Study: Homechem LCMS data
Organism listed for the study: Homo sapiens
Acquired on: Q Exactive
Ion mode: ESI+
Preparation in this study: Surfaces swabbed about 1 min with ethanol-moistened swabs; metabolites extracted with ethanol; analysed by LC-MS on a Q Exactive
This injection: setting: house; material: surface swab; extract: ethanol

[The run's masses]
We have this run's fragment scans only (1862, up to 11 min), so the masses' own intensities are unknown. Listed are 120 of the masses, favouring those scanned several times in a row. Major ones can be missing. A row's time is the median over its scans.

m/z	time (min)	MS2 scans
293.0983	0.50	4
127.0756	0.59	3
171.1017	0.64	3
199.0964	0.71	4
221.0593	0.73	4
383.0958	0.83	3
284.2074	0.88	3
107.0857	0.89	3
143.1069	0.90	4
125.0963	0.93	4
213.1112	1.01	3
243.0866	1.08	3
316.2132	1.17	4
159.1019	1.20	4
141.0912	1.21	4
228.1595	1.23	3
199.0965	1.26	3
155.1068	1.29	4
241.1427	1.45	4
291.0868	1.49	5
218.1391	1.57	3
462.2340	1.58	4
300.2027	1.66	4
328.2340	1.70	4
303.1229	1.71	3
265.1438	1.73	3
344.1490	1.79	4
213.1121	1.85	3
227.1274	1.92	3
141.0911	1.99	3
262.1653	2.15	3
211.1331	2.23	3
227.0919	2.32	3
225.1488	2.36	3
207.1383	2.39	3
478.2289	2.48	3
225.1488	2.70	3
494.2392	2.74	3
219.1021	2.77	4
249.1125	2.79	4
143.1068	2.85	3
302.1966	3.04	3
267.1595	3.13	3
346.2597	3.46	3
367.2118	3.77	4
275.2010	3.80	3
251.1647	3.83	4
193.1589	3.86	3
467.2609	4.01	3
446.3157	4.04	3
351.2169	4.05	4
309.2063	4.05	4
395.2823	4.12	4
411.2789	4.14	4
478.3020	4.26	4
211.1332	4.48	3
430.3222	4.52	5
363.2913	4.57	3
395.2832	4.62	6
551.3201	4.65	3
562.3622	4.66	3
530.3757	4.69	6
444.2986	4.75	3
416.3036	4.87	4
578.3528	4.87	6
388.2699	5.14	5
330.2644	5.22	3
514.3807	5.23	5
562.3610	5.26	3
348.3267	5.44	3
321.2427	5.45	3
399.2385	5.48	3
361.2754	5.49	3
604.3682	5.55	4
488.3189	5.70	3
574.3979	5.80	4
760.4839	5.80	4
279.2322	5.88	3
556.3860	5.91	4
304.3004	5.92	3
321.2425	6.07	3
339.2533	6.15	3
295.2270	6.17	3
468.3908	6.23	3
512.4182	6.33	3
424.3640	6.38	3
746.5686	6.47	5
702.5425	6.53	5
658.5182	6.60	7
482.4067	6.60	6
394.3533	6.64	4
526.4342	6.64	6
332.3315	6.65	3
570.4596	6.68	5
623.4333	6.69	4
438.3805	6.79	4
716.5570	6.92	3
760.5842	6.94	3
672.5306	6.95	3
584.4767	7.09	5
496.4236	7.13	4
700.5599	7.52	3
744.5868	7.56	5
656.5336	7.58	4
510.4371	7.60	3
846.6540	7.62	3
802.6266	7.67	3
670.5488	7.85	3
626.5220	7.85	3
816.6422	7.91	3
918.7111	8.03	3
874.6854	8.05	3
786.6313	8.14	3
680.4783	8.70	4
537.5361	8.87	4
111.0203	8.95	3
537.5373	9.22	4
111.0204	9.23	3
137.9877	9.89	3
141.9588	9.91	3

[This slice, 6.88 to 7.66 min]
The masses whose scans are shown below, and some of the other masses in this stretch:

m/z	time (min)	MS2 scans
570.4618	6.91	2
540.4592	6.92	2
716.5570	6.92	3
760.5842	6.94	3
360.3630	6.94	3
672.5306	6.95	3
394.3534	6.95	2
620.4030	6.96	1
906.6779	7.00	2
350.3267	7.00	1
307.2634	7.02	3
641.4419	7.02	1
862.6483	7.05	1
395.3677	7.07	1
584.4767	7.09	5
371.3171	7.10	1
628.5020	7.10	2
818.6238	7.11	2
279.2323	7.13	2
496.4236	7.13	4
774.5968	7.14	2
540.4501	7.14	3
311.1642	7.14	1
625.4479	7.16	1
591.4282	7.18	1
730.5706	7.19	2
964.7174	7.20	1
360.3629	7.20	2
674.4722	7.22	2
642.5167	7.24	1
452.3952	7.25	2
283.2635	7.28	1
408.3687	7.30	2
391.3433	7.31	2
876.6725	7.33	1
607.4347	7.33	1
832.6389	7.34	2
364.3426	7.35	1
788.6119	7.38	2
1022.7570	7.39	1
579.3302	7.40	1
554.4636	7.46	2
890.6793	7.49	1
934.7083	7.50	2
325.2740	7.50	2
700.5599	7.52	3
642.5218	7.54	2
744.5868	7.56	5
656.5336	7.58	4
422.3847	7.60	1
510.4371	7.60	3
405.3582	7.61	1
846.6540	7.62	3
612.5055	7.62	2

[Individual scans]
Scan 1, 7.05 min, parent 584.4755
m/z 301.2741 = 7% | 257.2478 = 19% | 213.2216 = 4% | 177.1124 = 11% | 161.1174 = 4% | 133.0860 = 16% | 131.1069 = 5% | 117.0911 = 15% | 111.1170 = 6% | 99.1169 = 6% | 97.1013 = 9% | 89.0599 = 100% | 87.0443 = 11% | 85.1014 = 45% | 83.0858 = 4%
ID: Tentatively CCCCCCCCOCCOCCOCCOCCOCCOCCOCCOCCOCCCCCC or a related isomer (C30H62O9, [M+NH4]+). Estimated probability 0.52. Class: Organooxygen compounds.
Fragment ions:
- 83.0858 C6H11+
- 85.1014 C6H13+
- 87.0443 C4H7O2+
- 89.0599 C4H9O2+
- 97.1013 C7H13+
- 99.1169 C7H15+
- 111.1170 C8H15+
- 117.0911 C6H13O2+
- 131.1069 C7H15O2+
- 133.0860 C6H13O3+
- 161.1174 C8H17O3+
- 177.1124 C8H17O4+
- 213.2216 C14H29O+
- 257.2478 C16H33O2+
- 301.2741 C18H37O3+

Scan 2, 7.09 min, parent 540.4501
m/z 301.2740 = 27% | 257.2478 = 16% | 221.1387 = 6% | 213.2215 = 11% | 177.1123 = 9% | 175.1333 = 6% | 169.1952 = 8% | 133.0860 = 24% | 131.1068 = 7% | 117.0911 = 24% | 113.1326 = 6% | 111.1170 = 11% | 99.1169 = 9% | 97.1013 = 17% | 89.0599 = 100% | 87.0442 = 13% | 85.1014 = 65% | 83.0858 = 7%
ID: Tentatively CCCCCCCCCCCCCCOCCOCCOCCOCCOCCOCCOCCO or a related isomer (C28H58O8, [M+NH4]+). Estimated probability 0.52.
Chance of each structure for C28H58O8 [M+NH4]+:
- 0.16 CCCCCCCCCCCCCCOCCOCCOCCOCCOCCOCCOCCO
- 0.06 CCCCCCCCCCCCOCC(C)OCC(C)OCCOCCOCCOCCOCCO
- 0.78 something else
Fragment ions:
- 83.0858 C6H11+
- 85.1014 C6H13+
- 87.0442 C4H7O2+
- 97.1013 C7H13+
- 99.1169 C7H15+
- 111.1170 C8H15+
- 113.1326 C8H17+
- 117.0911 C6H13O2+
- 131.1068 C7H15O2+
- 169.1952 C12H25+
- 175.1333 C9H19O3+
- 213.2215 C14H29O+
- 257.2478 C16H33O2+

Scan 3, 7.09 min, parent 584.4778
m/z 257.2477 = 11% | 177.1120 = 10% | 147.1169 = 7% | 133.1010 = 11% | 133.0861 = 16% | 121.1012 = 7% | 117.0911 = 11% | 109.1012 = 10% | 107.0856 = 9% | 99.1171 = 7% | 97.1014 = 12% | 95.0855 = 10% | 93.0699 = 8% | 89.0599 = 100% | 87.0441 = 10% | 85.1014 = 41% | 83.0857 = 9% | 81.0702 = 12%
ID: By mass alone: 147.1169 C11H15+, 133.1010 C10H13+, 133.0861 C6H13O3+, 117.0911 C6H13O2+, 109.1012 C8H13+, 107.0856 C8H11+, 99.1171 C7H15+, 97.1014 C7H13+, 95.0855 C7H11+, 93.0699 C7H9+, 89.0599 C4H9O2+, 87.0441 C4H7O2+, 85.1014 C6H13+, 83.0857 C6H11+, 81.0702 C6H9+. Formula: undetermined. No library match.

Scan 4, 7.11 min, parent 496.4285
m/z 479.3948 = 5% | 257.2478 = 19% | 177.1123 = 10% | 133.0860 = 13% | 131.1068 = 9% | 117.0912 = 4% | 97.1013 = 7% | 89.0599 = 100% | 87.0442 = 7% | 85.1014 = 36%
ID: By mass alone: 133.0860 C6H13O3+, 131.1068 C7H15O2+, 97.1013 C7H13+, 89.0599 C4H9O2+, 87.0442 C4H7O2+, 85.1014 C6H13+. Formula: undetermined. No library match.

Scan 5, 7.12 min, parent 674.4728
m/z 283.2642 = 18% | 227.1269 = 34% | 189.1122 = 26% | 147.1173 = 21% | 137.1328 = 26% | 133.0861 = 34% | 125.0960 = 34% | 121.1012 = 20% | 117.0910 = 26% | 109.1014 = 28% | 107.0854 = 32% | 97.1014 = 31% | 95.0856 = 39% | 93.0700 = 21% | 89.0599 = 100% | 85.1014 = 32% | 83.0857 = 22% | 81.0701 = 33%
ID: Tentative composition C32H68NO13+. This spectrum alone may not be enough to confirm it. Estimated probability 0.55.
Chance of each structure for C32H64O13 [M+NH4]+:
- 0.28 CCCCCCCCCCOCCOCCOCCOCCOCCOCCOCCOCCOCCOCCOCC(=O)O
- 0.72 something else
Fragment ions:
- 81.0701 C6H9+
- 83.0857 C6H11+
- 85.1014 C6H13+
- 89.0599 C4H9O2+
- 93.0700 C7H9+
- 95.0856 C7H11+
- 97.1014 C7H13+
- 107.0854 C8H11+
- 109.1014 C8H13+
- 117.0910 C6H13O2+
- 133.0861 C6H13O3+
- 137.1328 C10H17+
- 147.1173 C11H15+
- 189.1122 C9H17O4+
- 283.2642 C18H35O2+

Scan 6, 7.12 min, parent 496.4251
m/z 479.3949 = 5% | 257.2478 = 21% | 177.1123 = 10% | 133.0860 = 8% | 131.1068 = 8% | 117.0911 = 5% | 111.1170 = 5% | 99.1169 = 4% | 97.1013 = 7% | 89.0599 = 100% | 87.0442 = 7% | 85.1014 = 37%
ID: By mass alone: 133.0860 C6H13O3+, 131.1068 C7H15O2+, 97.1013 C7H13+, 89.0599 C4H9O2+, 87.0442 C4H7O2+, 85.1014 C6H13+. Formula: undetermined. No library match.

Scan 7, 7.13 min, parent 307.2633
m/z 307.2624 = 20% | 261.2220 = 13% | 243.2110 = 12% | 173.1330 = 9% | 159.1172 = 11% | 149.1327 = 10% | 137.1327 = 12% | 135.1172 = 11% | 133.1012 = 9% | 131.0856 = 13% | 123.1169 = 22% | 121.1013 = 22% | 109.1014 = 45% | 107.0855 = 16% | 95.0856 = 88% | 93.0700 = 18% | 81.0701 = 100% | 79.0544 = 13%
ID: Ion C20H35O2+, likely [M+H]+ of C20H34O2; structure open. Estimated probability 0.97. Class: Fatty Acyls.
Fragment ions:
- 79.0544 C6H7+
- 81.0701 C6H9+
- 93.0700 C7H9+
- 95.0856 C7H11+
- 107.0855 C8H11+
- 109.1014 C8H13+
- 123.1169 C9H15+
- 131.0856 C10H11+
- 133.1012 C10H13+
- 135.1172 C10H15+
- 137.1327 C10H17+
- 149.1327 C11H17+
- 159.1172 C12H15+
- 243.2110 C18H27+
- 261.2220 C18H29O+ (loss of C2H6O)
- 307.2624 precursor

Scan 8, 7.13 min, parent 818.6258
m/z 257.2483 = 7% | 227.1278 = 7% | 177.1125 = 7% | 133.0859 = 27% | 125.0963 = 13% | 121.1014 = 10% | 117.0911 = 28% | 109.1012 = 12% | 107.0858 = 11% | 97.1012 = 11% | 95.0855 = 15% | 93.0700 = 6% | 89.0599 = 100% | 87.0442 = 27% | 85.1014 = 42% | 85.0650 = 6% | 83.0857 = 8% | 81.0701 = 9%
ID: By mass alone: 117.0911 C6H13O2+, 109.1012 C8H13+, 107.0858 C8H11+, 97.1012 C7H13+, 95.0855 C7H11+, 93.0700 C7H9+, 89.0599 C4H9O2+, 87.0442 C4H7O2+, 85.1014 C6H13+, 85.0650 C5H9O+, 83.0857 C6H11+, 81.0701 C6H9+. Formula: undetermined. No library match.

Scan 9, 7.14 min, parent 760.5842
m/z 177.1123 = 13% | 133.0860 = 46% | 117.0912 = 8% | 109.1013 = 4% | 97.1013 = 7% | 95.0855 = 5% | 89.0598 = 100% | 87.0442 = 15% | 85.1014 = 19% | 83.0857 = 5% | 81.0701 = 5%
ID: Tentative composition C42H83NO8P+. A better scan would help confirm this. Estimated probability 0.73.
Chance of each structure for C42H79O8P [M+NH4]+:
- 0.09 CCCCCCCCC=CCCCCCCCC(=O)OCC(COP(=O)(O)OCCC)OC(=O)CCCCCCCC=CCCCCCCCC
- 0.06 CCCCCCCCCC=CCCCCCCCC(=O)OCC(COP(=O)(O)OC)OC(=O)CCCCCCCC=CCCCCCCCCC
- 0.85 something else
Fragment ions:
- 81.0701 C6H9+
- 83.0857 C6H11+
- 85.1014 C6H13+
- 87.0442 C4H7O2+
- 95.0855 C7H11+
- 97.1013 C7H13+
- 109.1013 C8H13+
- 117.0912 C6H13O2+

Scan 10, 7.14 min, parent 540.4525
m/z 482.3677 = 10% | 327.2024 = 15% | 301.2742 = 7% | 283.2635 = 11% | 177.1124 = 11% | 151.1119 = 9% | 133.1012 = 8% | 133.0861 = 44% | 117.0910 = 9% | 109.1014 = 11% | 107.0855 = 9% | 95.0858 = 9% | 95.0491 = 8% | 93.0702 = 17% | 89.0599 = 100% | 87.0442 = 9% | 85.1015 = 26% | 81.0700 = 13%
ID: By mass alone: 151.1119 C10H15O+, 133.1012 C10H13+, 133.0861 C6H13O3+, 117.0910 C6H13O2+, 109.1014 C8H13+, 107.0855 C8H11+, 95.0858 C7H11+, 95.0491 C6H7O+, 93.0702 C7H9+, 89.0599 C4H9O2+, 87.0442 C4H7O2+, 85.1015 C6H13+, 81.0700 C6H9+. Formula: undetermined. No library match.

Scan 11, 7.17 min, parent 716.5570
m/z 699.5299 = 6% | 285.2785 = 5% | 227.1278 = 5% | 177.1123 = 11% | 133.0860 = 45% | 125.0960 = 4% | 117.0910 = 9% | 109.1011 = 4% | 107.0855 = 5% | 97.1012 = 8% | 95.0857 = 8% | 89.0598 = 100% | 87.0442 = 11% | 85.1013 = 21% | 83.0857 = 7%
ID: Tentatively CCCCCCCCCCCCCCOCCOCCOCCOCCOCCOCCOCCOCCOCCOCCOCCO or a related isomer (C36H74O12, [M+NH4]+). Estimated probability 0.67.
Fragment ions:
- 83.0857 C6H11+
- 85.1013 C6H13+
- 87.0442 C4H7O2+
- 89.0598 C4H9O2+
- 95.0857 C7H11+
- 97.1012 C7H13+
- 107.0855 C8H11+
- 109.1011 C8H13+
- 117.0910 C6H13O2+
- 133.0860 C6H13O3+
- 177.1123 C8H17O4+
- 227.1278 C12H19O4+
- 285.2785 C18H37O2+

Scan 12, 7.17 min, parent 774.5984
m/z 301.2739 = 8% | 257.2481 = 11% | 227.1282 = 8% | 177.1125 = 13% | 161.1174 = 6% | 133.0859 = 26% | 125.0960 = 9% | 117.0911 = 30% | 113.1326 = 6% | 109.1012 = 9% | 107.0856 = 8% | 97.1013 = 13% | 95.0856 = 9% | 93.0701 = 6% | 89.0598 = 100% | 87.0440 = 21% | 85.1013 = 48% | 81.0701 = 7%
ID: Tentative composition C39H84NO13+. Another ion of the same compound would help confirm this. Estimated probability 0.62.
Fragment ions:
- 81.0701 C6H9+
- 85.1013 C6H13+
- 87.0440 C4H7O2+
- 89.0598 C4H9O2+
- 93.0701 C7H9+
- 95.0856 C7H11+
- 97.1013 C7H13+
- 107.0856 C8H11+
- 109.1012 C8H13+
- 113.1326 C8H17+
- 117.0911 C6H13O2+
- 133.0859 C6H13O3+
- 161.1174 C8H17O3+
- 177.1125 C8H17O4+
- 227.1282 C12H19O4+
- 257.2481 C16H33O2+
- 301.2739 C18H37O3+

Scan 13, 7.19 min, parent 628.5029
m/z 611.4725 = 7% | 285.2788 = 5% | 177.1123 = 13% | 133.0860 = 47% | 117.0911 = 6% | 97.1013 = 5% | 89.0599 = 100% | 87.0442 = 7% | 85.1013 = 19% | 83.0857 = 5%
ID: Tentatively CCCCCCCCCCCCCCOCCOCCOCCOCCOCCOCCOCCOCCOCCO or a related isomer (C32H66O10, [M+NH4]+). Estimated probability 0.52. Class: Organooxygen compounds.
Fragment ions:
- 83.0857 C6H11+
- 85.1013 C6H13+
- 87.0442 C4H7O2+
- 89.0599 C4H9O2+
- 97.1013 C7H13+
- 117.0911 C6H13O2+
- 133.0860 C6H13O3+
- 177.1123 C8H17O4+
- 285.2788 C18H37O2+
- 611.4725 C32H67O10+ (loss of NH3)

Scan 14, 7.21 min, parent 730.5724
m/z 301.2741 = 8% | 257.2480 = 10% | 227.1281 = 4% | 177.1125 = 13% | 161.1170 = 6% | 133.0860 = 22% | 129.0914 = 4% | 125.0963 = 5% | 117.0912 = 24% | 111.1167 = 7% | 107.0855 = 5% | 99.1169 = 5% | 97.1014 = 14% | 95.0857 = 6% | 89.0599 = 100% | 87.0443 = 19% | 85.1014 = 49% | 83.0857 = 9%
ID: Tentatively CCCCCCCCCCCCCCCOCCOCCOCCOCCOCCOCCOCCOCCOCCOCCOCCO or a related isomer (C37H76O12, [M+NH4]+). Estimated probability 0.51. Class: Organooxygen compounds. A better scan would help confirm this.
Chance of each structure for C37H76O12 [M+NH4]+:
- 0.30 CCCCCCCCCCCCCCCOCCOCCOCCOCCOCCOCCOCCOCCOCCOCCOCCO
- 0.70 something else
Fragment ions:
- 83.0857 C6H11+
- 85.1014 C6H13+
- 87.0443 C4H7O2+
- 89.0599 C4H9O2+
- 95.0857 C7H11+
- 97.1014 C7H13+
- 99.1169 C7H15+
- 107.0855 C8H11+
- 111.1167 C8H15+
- 117.0912 C6H13O2+
- 129.0914 C7H13O2+
- 133.0860 C6H13O3+
- 161.1170 C8H17O3+
- 177.1125 C8H17O4+
- 227.1281 C12H19O4+
- 257.2480 C16H33O2+
- 301.2741 C18H37O3+

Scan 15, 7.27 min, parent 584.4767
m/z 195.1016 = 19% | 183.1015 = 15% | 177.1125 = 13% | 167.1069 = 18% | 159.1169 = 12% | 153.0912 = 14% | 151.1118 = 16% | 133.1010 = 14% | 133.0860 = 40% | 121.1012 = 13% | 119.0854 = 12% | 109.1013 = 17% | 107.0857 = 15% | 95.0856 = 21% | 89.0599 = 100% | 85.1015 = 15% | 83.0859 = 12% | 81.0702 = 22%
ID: Tentative composition C30H66NO9+. A better scan would help confirm this. Estimated probability 0.68.
Fragment ions:
- 81.0702 C6H9+
- 83.0859 C6H11+
- 85.1015 C6H13+
- 89.0599 C4H9O2+
- 95.0856 C7H11+
- 107.0857 C8H11+
- 109.1013 C8H13+
- 119.0854 C9H11+
- 133.0860 C6H13O3+
- 133.1010 C10H13+
- 151.1118 C10H15O+
- 153.0912 C9H13O2+
- 159.1169 C12H15+
- 167.1069 C10H15O2+
- 177.1125 C8H17O4+
- 183.1015 C10H15O3+
- 195.1016 C11H15O3+

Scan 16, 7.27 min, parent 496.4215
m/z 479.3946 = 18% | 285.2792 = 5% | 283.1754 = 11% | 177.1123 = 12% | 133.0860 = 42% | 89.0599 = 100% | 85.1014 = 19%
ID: Tentatively 3,6,9,12,15,18-Hexaoxadotriacontan-1-ol, CCCCCCCCCCCCCCOCCOCCOCCOCCOCCOCCO or a related isomer (C26H54O7, [M+NH4]+). Estimated probability 0.59. Class: Organooxygen compounds.
Fragment ions:
- 85.1014 C6H13+
- 283.1754 C12H27O7+
- 479.3946 C26H55O7+ (loss of NH3)

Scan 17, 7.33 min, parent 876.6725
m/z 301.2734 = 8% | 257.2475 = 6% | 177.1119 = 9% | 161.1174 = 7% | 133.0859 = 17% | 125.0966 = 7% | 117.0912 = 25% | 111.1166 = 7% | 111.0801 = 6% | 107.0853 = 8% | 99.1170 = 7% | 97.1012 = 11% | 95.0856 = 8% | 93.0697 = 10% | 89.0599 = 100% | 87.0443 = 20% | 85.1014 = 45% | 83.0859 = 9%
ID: By mass alone: 161.1174 C8H17O3+, 117.0912 C6H13O2+, 111.1166 C8H15+, 107.0853 C8H11+, 99.1170 C7H15+, 97.1012 C7H13+, 95.0856 C7H11+, 93.0697 C7H9+, 89.0599 C4H9O2+, 87.0443 C4H7O2+, 85.1014 C6H13+, 83.0859 C6H11+. Formula: undetermined. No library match.

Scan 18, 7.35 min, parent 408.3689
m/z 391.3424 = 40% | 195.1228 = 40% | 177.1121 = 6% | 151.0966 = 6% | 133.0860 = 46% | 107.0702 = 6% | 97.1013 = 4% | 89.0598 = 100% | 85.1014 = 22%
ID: Tentatively 2-[2-[2-(2-tetradecoxyethoxy)ethoxy]ethoxy]ethanol, CCCCCCCCCCCCCCOCCOCCOCCOCCO or a related isomer (C22H46O5, [M+NH4]+). Estimated probability 0.69. Class: Organooxygen compounds.
Fragment ions:
- 85.1014 C6H13+
- 97.1013 C7H13+
- 107.0702 C4H11O3+
- 151.0966 C6H15O4+
- 195.1228 C8H19O5+
- 391.3424 C22H47O5+ (loss of NH3)

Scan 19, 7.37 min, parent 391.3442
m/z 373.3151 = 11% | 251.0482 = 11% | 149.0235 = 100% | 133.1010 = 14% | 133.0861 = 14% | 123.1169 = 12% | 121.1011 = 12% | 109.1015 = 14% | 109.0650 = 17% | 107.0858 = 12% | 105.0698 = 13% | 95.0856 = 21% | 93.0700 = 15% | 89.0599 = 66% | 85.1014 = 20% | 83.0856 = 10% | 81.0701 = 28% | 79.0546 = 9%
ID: Elutes with scan 18, and the two masses fit one molecule, C22H46O5, as [M+NH4]+ there and [M+H]+ here. So this ion is probably C22H47O5+.
Chance of each structure for C22H46O5 [M+H]+:
- 0.17 2-[2-[2-(2-tetradecoxyethoxy)ethoxy]ethoxy]ethanol, CCCCCCCCCCCCCCOCCOCCOCCOCCO
- 0.83 something else
Fragment ions:
- 79.0546 C6H7+
- 81.0701 C6H9+
- 83.0856 C6H11+
- 85.1014 C6H13+
- 93.0700 C7H9+
- 95.0856 C7H11+
- 105.0698 C8H9+
- 107.0858 C8H11+
- 109.0650 C7H9O+
- 109.1015 C8H13+
- 123.1169 C9H15+
- 133.1010 C10H13+

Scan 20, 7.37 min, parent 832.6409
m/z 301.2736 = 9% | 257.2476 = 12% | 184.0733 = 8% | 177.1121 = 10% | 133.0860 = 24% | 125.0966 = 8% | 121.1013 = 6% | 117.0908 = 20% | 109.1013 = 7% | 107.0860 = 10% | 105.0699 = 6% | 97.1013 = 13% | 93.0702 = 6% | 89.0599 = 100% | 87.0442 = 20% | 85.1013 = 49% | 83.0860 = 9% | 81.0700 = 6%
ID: Tentatively CCCCCCCCCCCCCCCCOCCOCCOCCOCCOCCOCCOCCOCCOCCOCCOCCOCCOCCO or a related isomer (C42H86O14, [M+NH4]+). Estimated probability 0.51. Class: Organooxygen compounds.
Fragment ions:
- 81.0700 C6H9+
- 83.0860 C6H11+
- 85.1013 C6H13+
- 87.0442 C4H7O2+
- 89.0599 C4H9O2+
- 93.0702 C7H9+
- 97.1013 C7H13+
- 105.0699 C8H9+
- 107.0860 C8H11+
- 109.1013 C8H13+
- 117.0908 C6H13O2+
- 133.0860 C6H13O3+
- 177.1121 C8H17O4+
- 257.2476 C16H33O2+
- 301.2736 C18H37O3+

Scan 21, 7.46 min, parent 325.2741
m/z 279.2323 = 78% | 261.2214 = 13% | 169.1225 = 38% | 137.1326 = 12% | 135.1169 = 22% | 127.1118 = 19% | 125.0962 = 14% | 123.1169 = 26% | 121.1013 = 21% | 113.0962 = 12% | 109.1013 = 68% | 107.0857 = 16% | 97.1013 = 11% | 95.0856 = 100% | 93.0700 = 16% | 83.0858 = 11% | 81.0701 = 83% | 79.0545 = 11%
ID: Ion C20H37O3+, likely [M+H]+ of C20H36O3; structure open. Estimated probability 0.88. Class: Fatty Acyls.
Fragment ions:
- 79.0545 C6H7+
- 81.0701 C6H9+
- 83.0858 C6H11+
- 93.0700 C7H9+
- 95.0856 C7H11+
- 97.1013 C7H13+
- 107.0857 C8H11+
- 109.1013 C8H13+
- 113.0962 C7H13O+
- 123.1169 C9H15+
- 127.1118 C8H15O+
- 135.1169 C10H15+
- 137.1326 C10H17+
- 169.1225 C10H17O2+
- 261.2214 C18H29O+
- 279.2323 C18H31O2+ (loss of C2H6O)

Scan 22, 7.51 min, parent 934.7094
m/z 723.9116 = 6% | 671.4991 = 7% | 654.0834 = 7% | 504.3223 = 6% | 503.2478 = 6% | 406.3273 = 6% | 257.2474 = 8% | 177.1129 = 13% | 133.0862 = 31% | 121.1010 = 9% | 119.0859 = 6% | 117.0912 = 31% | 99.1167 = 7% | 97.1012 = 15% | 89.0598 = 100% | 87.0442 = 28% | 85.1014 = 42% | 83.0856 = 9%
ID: Ion C47H100NO16+, likely [M+NH4]+ of C47H96O16; structure open. A better scan would help confirm this. Estimated probability 0.75.
Fragment ions:
- 83.0856 C6H11+
- 85.1014 C6H13+
- 87.0442 C4H7O2+
- 89.0598 C4H9O2+
- 97.1012 C7H13+
- 99.1167 C7H15+
- 117.0912 C6H13O2+
- 119.0859 C9H11+
- 133.0862 C6H13O3+
- 177.1129 C8H17O4+
- 257.2474 C16H33O2+
- 503.2478 C24H39O11+

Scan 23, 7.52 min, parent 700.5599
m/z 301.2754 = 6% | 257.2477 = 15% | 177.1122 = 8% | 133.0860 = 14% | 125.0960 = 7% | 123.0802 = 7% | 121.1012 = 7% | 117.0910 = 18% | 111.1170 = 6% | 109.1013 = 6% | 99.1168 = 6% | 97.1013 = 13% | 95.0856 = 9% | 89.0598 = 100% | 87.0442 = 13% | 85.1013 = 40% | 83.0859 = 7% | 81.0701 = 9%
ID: Ion C36H78NO11+, likely [M+NH4]+ of C36H74O11; structure open. Estimated probability 0.86. Class: Organooxygen compounds. A better scan would help confirm this.
Chance of each structure for C36H74O11 [M+NH4]+:
- 0.41 CCCCCCCCCCCCCCCCOCCOCCOCCOCCOCCOCCOCCOCCOCCOCCO
- 0.59 something else
Fragment ions:
- 81.0701 C6H9+
- 83.0859 C6H11+
- 85.1013 C6H13+
- 87.0442 C4H7O2+
- 89.0598 C4H9O2+
- 95.0856 C7H11+
- 97.1013 C7H13+
- 99.1168 C7H15+
- 109.1013 C8H13+
- 111.1170 C8H15+
- 117.0910 C6H13O2+
- 133.0860 C6H13O3+
- 177.1122 C8H17O4+
- 257.2477 C16H33O2+
- 301.2754 C18H37O3+

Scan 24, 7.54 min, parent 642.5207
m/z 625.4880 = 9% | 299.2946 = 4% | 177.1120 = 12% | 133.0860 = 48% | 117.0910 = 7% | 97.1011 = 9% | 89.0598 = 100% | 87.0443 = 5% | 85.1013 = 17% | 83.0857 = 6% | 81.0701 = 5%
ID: By mass alone: 133.0860 C6H13O3+, 117.0910 C6H13O2+, 97.1011 C7H13+, 89.0598 C4H9O2+, 87.0443 C4H7O2+, 85.1013 C6H13+, 83.0857 C6H11+. Formula: undetermined. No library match.

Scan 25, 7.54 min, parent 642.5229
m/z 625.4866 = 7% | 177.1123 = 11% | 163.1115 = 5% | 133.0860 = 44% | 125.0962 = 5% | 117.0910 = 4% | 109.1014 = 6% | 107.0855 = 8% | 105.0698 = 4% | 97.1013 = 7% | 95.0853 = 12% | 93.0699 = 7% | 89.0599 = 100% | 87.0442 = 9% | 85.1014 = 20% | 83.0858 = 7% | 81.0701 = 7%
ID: By mass alone: 133.0860 C6H13O3+, 109.1014 C8H13+, 107.0855 C8H11+, 97.1013 C7H13+, 95.0853 C7H11+, 93.0699 C7H9+, 89.0599 C4H9O2+, 87.0442 C4H7O2+, 85.1014 C6H13+, 83.0858 C6H11+, 81.0701 C6H9+. Formula: undetermined. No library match.

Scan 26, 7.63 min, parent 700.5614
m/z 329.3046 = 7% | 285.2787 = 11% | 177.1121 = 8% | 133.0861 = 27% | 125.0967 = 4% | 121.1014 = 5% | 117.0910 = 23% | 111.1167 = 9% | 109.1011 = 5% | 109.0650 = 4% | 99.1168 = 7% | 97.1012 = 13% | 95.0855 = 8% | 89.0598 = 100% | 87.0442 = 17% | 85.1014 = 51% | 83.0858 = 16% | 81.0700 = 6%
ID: Ion C36H78NO11+, likely [M+NH4]+ of C36H74O11; structure open. A better scan would help confirm this. Estimated probability 0.71.
Chance of each structure for C36H74O11 [M+NH4]+:
- 0.32 CCCCCCCCCCCCCCCCOCCOCCOCCOCCOCCOCCOCCOCCOCCOCCO
- 0.68 something else
Fragment ions:
- 81.0700 C6H9+
- 83.0858 C6H11+
- 85.1014 C6H13+
- 87.0442 C4H7O2+
- 89.0598 C4H9O2+
- 95.0855 C7H11+
- 97.1012 C7H13+
- 99.1168 C7H15+
- 109.0650 C7H9O+
- 109.1011 C8H13+
- 111.1167 C8H15+
- 117.0910 C6H13O2+
- 133.0861 C6H13O3+
- 177.1121 C8H17O4+
- 285.2787 C18H37O2+
- 329.3046 C20H41O3+

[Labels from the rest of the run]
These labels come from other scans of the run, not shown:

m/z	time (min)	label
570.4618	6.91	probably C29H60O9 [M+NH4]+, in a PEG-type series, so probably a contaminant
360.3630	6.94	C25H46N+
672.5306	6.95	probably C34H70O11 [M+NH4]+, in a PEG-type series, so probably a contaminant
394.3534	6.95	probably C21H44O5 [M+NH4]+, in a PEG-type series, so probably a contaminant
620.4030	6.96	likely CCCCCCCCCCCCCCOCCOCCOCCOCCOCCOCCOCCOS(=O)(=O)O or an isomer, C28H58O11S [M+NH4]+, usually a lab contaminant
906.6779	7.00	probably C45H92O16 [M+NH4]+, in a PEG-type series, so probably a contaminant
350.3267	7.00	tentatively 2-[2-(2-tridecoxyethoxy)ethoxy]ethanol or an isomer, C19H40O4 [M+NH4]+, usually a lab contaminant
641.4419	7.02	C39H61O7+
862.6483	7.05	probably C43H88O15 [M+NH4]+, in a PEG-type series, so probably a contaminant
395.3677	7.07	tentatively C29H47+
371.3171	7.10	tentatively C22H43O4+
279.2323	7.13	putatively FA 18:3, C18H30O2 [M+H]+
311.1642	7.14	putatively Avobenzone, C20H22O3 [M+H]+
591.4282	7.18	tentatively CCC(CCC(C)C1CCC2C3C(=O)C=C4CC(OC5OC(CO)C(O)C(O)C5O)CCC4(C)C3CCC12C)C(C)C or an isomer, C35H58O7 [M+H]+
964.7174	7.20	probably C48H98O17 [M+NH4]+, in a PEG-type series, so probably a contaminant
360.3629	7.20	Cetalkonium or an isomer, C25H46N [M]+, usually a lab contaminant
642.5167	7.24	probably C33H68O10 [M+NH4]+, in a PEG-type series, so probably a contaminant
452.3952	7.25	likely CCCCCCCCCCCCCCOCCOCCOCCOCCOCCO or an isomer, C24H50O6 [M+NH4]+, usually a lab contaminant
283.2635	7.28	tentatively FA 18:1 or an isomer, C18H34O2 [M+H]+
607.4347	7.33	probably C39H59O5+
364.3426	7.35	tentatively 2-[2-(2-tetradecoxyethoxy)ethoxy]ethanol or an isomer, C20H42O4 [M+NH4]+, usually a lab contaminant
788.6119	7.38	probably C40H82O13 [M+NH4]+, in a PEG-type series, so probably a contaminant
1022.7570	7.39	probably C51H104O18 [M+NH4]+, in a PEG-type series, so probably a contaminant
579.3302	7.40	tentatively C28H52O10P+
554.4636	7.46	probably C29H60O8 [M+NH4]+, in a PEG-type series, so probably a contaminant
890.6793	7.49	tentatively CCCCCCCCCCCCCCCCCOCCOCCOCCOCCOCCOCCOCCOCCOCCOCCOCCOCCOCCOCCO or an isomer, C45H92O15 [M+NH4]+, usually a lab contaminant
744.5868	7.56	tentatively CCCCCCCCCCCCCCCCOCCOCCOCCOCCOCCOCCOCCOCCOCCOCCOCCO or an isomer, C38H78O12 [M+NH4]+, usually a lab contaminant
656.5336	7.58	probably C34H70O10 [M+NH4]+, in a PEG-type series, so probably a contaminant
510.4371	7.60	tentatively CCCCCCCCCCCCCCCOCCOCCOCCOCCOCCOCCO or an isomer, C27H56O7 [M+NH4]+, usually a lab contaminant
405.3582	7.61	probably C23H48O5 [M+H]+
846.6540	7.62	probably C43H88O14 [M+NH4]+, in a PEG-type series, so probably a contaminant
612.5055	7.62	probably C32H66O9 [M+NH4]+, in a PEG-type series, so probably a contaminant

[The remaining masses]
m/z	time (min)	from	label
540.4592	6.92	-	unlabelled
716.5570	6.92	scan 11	tentatively CCCCCCCCCCCCCCOCCOCCOCCOCCOCCOCCOCCOCCOCCOCCOCCO or an isomer, C36H74O12 [M+NH4]+, usually a lab contaminant
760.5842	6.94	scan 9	tentatively C42H83NO8P+, in a PEG-type series, so probably a contaminant
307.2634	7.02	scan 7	probably C20H34O2 [M+H]+
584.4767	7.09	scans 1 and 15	tentatively CCCCCCCCOCCOCCOCCOCCOCCOCCOCCOCCOCCCCCC or an isomer, C30H62O9 [M+NH4]+, usually a lab contaminant
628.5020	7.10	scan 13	tentatively CCCCCCCCCCCCCCOCCOCCOCCOCCOCCOCCOCCOCCOCCO or an isomer, C32H66O10 [M+NH4]+, usually a lab contaminant
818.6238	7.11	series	likely an ethoxylated polymer, one of a series with steps of C2H4O
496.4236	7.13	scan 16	tentatively 3,6,9,12,15,18-Hexaoxadotriacontan-1-ol or an isomer, C26H54O7 [M+NH4]+, usually a lab contaminant
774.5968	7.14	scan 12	tentatively C39H84NO13+, in a PEG-type series, so probably a contaminant
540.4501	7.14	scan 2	tentatively CCCCCCCCCCCCCCOCCOCCOCCOCCOCCOCCOCCO or an isomer, C28H58O8 [M+NH4]+, usually a lab contaminant
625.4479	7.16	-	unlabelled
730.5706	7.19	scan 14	tentatively CCCCCCCCCCCCCCCOCCOCCOCCOCCOCCOCCOCCOCCOCCOCCOCCO or an isomer, C37H76O12 [M+NH4]+, usually a lab contaminant
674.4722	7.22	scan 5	tentatively C32H68NO13+
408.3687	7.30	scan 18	tentatively 2-[2-[2-(2-tetradecoxyethoxy)ethoxy]ethoxy]ethanol or an isomer, C22H46O5 [M+NH4]+, usually a lab contaminant
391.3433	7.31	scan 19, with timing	probably [M+H]+ of the molecule that gives 408.3687 (C22H46O5), usually a lab contaminant
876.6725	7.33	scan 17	unlabelled
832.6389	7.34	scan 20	tentatively CCCCCCCCCCCCCCCCOCCOCCOCCOCCOCCOCCOCCOCCOCCOCCOCCOCCOCCO or an isomer, C42H86O14 [M+NH4]+, usually a lab contaminant
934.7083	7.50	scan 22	probably C47H96O16 [M+NH4]+, in a PEG-type series, so probably a contaminant
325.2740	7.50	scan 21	probably C20H36O3 [M+H]+
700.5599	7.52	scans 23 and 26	probably C36H74O11 [M+NH4]+, in a PEG-type series, so probably a contaminant
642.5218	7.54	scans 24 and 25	unlabelled
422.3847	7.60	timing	probably [M+NH4]+ of the molecule that gives 405.3582 (C23H48O5)

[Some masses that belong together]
- At 7.30 min, 2 masses probably come from one molecule, tentatively 2-[2-[2-(2-tetradecoxyethoxy)ethoxy]ethoxy]ethanol or an isomer (C22H46O5), usually a lab contaminant: 408.3687 [M+NH4]+ and 391.3433 [M+H]+.
- At 7.61 min, 2 masses probably come from one molecule, C23H48O5: 405.3582 [M+H]+ and 422.3847 [M+NH4]+.